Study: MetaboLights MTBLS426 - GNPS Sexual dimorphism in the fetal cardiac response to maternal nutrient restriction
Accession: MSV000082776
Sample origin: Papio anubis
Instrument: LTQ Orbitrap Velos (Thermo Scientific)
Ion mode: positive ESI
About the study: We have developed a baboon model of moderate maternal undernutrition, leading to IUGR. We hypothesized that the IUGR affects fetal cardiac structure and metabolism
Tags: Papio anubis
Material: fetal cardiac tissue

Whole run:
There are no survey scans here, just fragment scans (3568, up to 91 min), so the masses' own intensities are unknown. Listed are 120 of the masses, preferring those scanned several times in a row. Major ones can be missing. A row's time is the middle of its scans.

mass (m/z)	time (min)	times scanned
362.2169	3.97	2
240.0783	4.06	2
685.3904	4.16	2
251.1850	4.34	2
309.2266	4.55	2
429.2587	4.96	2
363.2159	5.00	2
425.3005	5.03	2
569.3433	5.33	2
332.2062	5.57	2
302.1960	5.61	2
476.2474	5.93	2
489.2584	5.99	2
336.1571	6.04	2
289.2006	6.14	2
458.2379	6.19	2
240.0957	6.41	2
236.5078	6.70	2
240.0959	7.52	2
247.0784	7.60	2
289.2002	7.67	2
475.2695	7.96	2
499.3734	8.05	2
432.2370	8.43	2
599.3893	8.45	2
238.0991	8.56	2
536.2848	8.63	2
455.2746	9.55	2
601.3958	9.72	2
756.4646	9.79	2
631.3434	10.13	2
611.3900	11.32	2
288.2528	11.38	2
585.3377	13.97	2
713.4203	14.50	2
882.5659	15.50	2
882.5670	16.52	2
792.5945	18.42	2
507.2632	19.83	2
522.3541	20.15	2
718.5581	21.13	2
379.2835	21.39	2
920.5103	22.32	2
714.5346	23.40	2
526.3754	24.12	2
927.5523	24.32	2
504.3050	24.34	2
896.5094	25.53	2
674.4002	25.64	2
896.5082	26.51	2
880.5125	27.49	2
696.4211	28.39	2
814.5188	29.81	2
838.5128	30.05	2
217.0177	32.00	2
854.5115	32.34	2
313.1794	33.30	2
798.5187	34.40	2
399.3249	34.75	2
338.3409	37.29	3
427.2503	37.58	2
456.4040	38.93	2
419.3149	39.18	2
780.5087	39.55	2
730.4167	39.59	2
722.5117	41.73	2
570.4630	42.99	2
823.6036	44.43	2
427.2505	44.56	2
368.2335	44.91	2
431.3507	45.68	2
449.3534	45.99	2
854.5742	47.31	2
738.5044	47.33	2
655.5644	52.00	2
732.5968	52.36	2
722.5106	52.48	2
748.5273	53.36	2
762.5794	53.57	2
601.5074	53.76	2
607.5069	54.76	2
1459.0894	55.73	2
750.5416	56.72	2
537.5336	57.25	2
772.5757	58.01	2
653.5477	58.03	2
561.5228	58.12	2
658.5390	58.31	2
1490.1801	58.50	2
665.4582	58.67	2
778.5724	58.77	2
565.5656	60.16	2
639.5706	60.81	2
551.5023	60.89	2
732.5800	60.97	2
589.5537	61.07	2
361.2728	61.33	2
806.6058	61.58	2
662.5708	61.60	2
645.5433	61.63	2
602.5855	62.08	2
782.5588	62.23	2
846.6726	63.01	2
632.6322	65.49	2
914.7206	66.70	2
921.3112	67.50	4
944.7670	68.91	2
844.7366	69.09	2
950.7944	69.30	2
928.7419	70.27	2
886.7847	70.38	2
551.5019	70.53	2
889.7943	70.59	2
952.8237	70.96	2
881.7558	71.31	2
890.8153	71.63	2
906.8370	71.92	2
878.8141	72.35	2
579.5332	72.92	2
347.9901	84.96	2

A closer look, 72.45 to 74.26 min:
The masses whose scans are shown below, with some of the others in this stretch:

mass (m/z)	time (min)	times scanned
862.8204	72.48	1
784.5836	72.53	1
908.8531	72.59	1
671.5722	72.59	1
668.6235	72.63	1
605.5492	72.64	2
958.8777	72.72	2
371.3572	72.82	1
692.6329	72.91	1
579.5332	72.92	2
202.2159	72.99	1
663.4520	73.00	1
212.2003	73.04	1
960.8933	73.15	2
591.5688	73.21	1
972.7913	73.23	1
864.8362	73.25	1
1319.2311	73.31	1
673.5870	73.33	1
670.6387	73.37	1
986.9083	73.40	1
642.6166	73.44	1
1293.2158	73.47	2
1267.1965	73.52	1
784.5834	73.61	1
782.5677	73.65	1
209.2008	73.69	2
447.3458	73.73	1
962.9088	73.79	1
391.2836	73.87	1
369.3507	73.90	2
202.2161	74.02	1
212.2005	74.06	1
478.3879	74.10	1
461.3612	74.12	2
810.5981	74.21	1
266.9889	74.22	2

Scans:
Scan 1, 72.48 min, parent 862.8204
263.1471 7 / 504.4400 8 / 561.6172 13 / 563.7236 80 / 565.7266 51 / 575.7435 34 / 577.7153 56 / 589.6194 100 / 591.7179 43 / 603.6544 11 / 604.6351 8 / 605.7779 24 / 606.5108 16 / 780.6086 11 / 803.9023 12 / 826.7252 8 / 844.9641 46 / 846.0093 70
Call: Ion formula probably C55H108NO5+. This scan alone may not settle the call.

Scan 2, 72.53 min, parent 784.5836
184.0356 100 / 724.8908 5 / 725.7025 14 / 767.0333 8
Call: Ion formula probably C44H83NO8P+. Estimated probability 0.76. Likely class: Glycerophospholipids.
Peak assignments:
184.0356 C8H8O5+•

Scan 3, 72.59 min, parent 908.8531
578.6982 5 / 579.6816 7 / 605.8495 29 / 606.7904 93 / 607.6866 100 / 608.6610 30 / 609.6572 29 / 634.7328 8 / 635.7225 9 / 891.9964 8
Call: Ion formula probably C57H112NO6+. What was isolated is the M+2 isotope of that ion.

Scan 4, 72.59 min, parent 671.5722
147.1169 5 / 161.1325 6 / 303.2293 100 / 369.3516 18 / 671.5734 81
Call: A weak lead: CE 18:2, C45H76O2, [M+Na]+. Estimated probability 0.58.
Peak assignments:
147.1169 C11H15+
161.1325 C12H17+
303.2293 C18H32NaO2+
369.3516 C27H45+
671.5734 C45H76NaO2+ (precursor)

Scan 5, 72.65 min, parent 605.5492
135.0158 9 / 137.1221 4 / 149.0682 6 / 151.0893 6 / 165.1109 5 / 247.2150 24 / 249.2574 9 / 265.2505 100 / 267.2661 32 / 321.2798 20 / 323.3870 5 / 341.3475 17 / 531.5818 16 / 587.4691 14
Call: Ion formula probably C39H73O4+.

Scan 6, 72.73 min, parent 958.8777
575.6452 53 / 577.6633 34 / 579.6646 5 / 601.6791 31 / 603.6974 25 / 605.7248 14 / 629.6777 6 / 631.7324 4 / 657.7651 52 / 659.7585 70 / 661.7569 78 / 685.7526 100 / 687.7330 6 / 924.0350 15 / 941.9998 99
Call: Ion formula probably C61H116NO6+.

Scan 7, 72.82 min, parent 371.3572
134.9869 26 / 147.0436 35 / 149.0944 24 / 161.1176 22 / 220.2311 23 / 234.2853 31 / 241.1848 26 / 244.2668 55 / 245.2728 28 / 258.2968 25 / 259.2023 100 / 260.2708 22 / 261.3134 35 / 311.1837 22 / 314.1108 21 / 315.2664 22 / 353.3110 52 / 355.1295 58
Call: Ion formula probably C27H45+. What was isolated is the M+2 isotope of that ion.

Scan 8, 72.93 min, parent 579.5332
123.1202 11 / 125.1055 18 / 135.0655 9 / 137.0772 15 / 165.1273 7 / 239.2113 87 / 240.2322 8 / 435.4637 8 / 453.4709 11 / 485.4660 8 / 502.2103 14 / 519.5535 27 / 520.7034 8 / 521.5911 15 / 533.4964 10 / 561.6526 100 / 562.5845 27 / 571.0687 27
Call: Ion formula C37H71O4+; adduct and structure open. This scan alone may not settle the call.

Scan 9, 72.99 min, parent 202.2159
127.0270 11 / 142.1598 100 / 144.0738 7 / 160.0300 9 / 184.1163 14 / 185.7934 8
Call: C12H28NO+; most likely C12H27NO as [M+H]+. No structure assigned. Estimated probability 0.71.
Peak assignments:
142.1598 C9H20N+ (loss of C3H8O)

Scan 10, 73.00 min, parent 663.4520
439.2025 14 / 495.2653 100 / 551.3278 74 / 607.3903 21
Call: Likely Tris(2,4-di-tert-butylphenyl)phosphate, CC(C)(C)c1ccc(OP(=O)(Oc2ccc(C(C)(C)C)cc2C(C)(C)C)Oc2ccc(C(C)(C)C)cc2C(C)(C)C)c(C(C)(C)C)c1 (C42H63O4P, [M+H]+). Estimated probability 0.80. Likely class: Organic phosphoric acids and derivatives.
Chance of each structure for C42H63O4P [M+H]+:
Tris(2,4-di-tert-butylphenyl)phosphate, CC(C)(C)c1ccc(OP(=O)(Oc2ccc(C(C)(C)C)cc2C(C)(C)C)Oc2ccc(C(C)(C)C)cc2C(C)(C)C)c(C(C)(C)C)c1: 0.80
tris(3,5-ditert-butylphenyl) phosphate, CC(C)(C)c1cc(OP(=O)(Oc2cc(C(C)(C)C)cc(C(C)(C)C)c2)Oc2cc(C(C)(C)C)cc(C(C)(C)C)c2)cc(C(C)(C)C)c1: 0.04
not listed: 0.16
Peak assignments:
439.2025 C26H32O4P+
495.2653 C30H40O4P+ (loss of C12H24)
551.3278 C34H48O4P+ (loss of C8H16)
607.3903 C38H56O4P+ (loss of C4H8)

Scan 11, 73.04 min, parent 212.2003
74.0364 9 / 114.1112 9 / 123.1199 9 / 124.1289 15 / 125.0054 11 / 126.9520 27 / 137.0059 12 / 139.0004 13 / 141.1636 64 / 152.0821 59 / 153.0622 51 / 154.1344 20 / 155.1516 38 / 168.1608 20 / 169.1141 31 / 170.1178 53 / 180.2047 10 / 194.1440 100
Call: Ion formula probably C13H26NO+. Some main peaks are unassigned, so the spectrum may be mixed.

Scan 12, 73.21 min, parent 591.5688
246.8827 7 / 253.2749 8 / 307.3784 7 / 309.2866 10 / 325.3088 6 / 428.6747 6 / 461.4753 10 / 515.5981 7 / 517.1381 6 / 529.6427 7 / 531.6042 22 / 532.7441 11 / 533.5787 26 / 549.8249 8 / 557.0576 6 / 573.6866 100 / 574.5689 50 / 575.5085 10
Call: Likely inorganic or metal-containing ion. Estimated probability 0.65.

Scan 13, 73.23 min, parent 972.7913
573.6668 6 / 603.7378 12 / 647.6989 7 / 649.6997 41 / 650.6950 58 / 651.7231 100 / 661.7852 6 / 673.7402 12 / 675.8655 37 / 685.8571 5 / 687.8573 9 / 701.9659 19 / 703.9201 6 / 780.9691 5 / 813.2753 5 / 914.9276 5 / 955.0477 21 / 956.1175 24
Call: Ion formula probably C63H104NO6+. What was isolated is the M+2 isotope of that ion.

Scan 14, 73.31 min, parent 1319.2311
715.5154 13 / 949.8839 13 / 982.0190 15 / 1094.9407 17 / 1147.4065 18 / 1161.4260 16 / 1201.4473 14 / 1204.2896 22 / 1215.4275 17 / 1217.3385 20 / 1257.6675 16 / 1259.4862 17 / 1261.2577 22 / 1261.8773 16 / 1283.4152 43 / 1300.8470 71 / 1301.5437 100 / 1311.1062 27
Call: Ion formula C90H160NO4+; adduct and structure open. This ion alone may not settle the call.

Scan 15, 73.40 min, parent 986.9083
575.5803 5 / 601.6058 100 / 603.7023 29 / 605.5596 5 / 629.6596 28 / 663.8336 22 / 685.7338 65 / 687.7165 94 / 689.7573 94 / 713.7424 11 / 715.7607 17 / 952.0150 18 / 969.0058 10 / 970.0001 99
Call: Ion formula probably C63H120NO6+.

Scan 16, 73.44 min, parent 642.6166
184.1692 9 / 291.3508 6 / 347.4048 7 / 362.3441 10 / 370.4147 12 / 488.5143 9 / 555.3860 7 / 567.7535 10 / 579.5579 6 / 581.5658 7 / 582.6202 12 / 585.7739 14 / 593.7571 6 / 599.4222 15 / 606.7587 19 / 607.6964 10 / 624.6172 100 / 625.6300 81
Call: Ion formula probably C43H80NO2+. Some main peaks are unassigned, so the spectrum may be mixed.

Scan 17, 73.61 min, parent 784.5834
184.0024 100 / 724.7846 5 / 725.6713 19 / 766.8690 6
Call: Probably PC 36:3, C44H82NO8P, as [M+H]+. Estimated probability 0.72.

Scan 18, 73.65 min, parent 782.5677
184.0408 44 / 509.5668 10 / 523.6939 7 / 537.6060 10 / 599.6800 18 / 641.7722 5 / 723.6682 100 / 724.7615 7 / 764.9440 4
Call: Ion formula C44H81NO8P+; adduct and structure open. Some main peaks are unassigned, so the spectrum may be mixed.

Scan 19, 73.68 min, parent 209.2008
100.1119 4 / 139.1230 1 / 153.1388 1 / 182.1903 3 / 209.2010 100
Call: C13H25N2+; most likely C13H24N2 as [M+H]+. No structure assigned. Estimated probability 0.82.
Peak assignments:
100.1119 C6H14N+ (loss of C7H11N)
139.1230 C8H15N2+ (loss of C5H10)
153.1388 C9H17N2+ (loss of C4H8)
182.1903 C12H24N+ (loss of HCN)
209.2010 C13H25N2+ (precursor)

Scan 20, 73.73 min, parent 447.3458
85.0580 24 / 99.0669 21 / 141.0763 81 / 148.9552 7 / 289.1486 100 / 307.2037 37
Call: Ion formula probably C28H47O4+. This scan alone may not settle the call. Some main peaks are unassigned, so the spectrum may be mixed.

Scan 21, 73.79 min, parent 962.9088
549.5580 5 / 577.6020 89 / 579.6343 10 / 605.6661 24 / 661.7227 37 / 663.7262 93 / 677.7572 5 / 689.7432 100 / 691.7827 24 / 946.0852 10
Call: Ion formula probably C61H120NO6+. Estimated probability 0.86. Likely class: Glycerolipids.
Peak assignments:
549.5580 C37H73O2+
661.7227 C46H93O+

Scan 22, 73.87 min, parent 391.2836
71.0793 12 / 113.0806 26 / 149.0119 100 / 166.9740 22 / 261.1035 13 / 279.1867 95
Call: Ion formula probably C24H39O4+. This scan alone may not settle the call. Some main peaks are unassigned, so the spectrum may be mixed.

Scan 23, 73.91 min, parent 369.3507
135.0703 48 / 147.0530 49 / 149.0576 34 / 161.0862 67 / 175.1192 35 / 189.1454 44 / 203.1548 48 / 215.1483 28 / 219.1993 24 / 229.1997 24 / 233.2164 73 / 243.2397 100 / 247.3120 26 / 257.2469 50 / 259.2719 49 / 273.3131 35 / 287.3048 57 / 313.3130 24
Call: Ion formula C27H45+; adduct and structure open. This scan alone may not settle the call. Some main peaks are unassigned, so the spectrum may be mixed.

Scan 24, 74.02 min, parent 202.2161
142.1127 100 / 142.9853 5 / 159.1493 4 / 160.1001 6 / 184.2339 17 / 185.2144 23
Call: Ion formula probably C12H28NO+. Some main peaks are unassigned, so the spectrum may be mixed.

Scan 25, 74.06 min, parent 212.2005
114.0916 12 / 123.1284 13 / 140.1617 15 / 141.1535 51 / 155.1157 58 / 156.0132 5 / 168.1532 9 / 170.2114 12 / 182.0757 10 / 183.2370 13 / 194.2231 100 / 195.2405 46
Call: Ion formula probably C13H26NO+. Some main peaks are unassigned, so the spectrum may be mixed.

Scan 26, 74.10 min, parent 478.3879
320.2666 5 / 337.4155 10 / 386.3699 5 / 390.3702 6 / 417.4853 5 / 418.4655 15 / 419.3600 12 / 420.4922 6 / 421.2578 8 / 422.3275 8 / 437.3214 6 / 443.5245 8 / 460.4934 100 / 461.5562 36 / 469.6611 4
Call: Ion formula probably C29H52NO4+. Some main peaks are unassigned, so the spectrum may be mixed.

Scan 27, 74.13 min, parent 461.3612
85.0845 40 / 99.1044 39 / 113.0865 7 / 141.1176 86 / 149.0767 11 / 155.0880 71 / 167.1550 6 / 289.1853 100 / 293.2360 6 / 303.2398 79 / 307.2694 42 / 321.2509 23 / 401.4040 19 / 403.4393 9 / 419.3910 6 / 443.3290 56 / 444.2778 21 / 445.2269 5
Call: Ion formula probably C29H49O4+. This scan alone may not settle the call. Some main peaks are unassigned, so the spectrum may be mixed.

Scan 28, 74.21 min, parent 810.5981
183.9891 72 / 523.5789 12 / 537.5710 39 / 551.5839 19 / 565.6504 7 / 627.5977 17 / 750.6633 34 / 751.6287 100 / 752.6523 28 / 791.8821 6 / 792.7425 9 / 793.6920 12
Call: Ion formula probably C46H85NO8P+.

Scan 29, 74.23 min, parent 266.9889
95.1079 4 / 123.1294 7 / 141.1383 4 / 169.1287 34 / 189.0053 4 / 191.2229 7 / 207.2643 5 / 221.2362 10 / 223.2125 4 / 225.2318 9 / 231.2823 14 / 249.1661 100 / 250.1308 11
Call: Likely inorganic or metal-containing ion. This scan alone may not settle the call. Estimated probability 0.78.

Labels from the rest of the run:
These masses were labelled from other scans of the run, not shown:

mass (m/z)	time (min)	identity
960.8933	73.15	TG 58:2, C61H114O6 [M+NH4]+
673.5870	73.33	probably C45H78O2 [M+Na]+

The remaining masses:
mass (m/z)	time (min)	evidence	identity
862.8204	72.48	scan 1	tentatively C55H108NO5+
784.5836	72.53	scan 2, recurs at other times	tentatively C44H83NO8P+ (perhaps background, or a peak's tail)
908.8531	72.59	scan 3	perhaps an isotope peak of C57H112NO6+
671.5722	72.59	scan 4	tentatively CE 18:2, C45H76O2 [M+Na]+
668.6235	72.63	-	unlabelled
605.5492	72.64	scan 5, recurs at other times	tentatively C39H73O4+ (perhaps background, or a peak's tail)
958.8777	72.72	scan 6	tentatively C61H116NO6+
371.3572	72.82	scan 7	perhaps an isotope peak of C27H45+
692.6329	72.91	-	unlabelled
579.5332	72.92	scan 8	probably C37H71O4+
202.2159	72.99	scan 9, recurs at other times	probably C12H27NO [M+H]+ (perhaps background, or a peak's tail)
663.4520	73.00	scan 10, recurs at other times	likely Tris(2,4-di-tert-butylphenyl)phosphate, C42H63O4P [M+H]+, usually a lab contaminant (perhaps background, or a peak's tail)
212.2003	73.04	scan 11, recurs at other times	tentatively C13H26NO+ (the spectrum may be mixed) (perhaps background, or a peak's tail)
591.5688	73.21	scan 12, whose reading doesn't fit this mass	unlabelled
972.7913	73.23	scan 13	perhaps an isotope peak of C63H104NO6+
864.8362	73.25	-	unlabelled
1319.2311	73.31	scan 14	probably C90H160NO4+
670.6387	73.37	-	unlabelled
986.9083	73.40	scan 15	tentatively C63H120NO6+
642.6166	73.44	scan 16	tentatively C43H80NO2+ (the spectrum may be mixed)
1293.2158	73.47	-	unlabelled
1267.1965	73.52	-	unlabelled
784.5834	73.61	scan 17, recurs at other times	likely PC 36:3, C44H82NO8P [M+H]+ (perhaps background, or a peak's tail)
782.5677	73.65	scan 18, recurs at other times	probably C44H81NO8P+ (the spectrum may be mixed) (perhaps background, or a peak's tail)
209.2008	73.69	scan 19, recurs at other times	probably C13H24N2 [M+H]+ (perhaps background, or a peak's tail)
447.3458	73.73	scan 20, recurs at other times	tentatively C28H47O4+ (the spectrum may be mixed) (perhaps background, or a peak's tail)
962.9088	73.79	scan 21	tentatively C61H120NO6+
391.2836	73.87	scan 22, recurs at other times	tentatively C24H39O4+ (the spectrum may be mixed) (perhaps background, or a peak's tail)
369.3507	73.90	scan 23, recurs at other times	probably C27H45+ (the spectrum may be mixed) (perhaps background, or a peak's tail)
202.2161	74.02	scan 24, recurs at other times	tentatively C12H28NO+ (the spectrum may be mixed) (perhaps background, or a peak's tail)
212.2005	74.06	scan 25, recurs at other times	tentatively C13H26NO+ (the spectrum may be mixed) (perhaps background, or a peak's tail)
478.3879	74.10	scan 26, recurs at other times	tentatively C29H52NO4+ (the spectrum may be mixed) (perhaps background, or a peak's tail)
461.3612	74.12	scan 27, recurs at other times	tentatively C29H49O4+ (the spectrum may be mixed) (perhaps background, or a peak's tail)
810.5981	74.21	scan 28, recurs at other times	tentatively C46H85NO8P+ (perhaps background, or a peak's tail)
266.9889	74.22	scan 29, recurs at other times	probably an inorganic or metal-containing ion (perhaps background, or a peak's tail)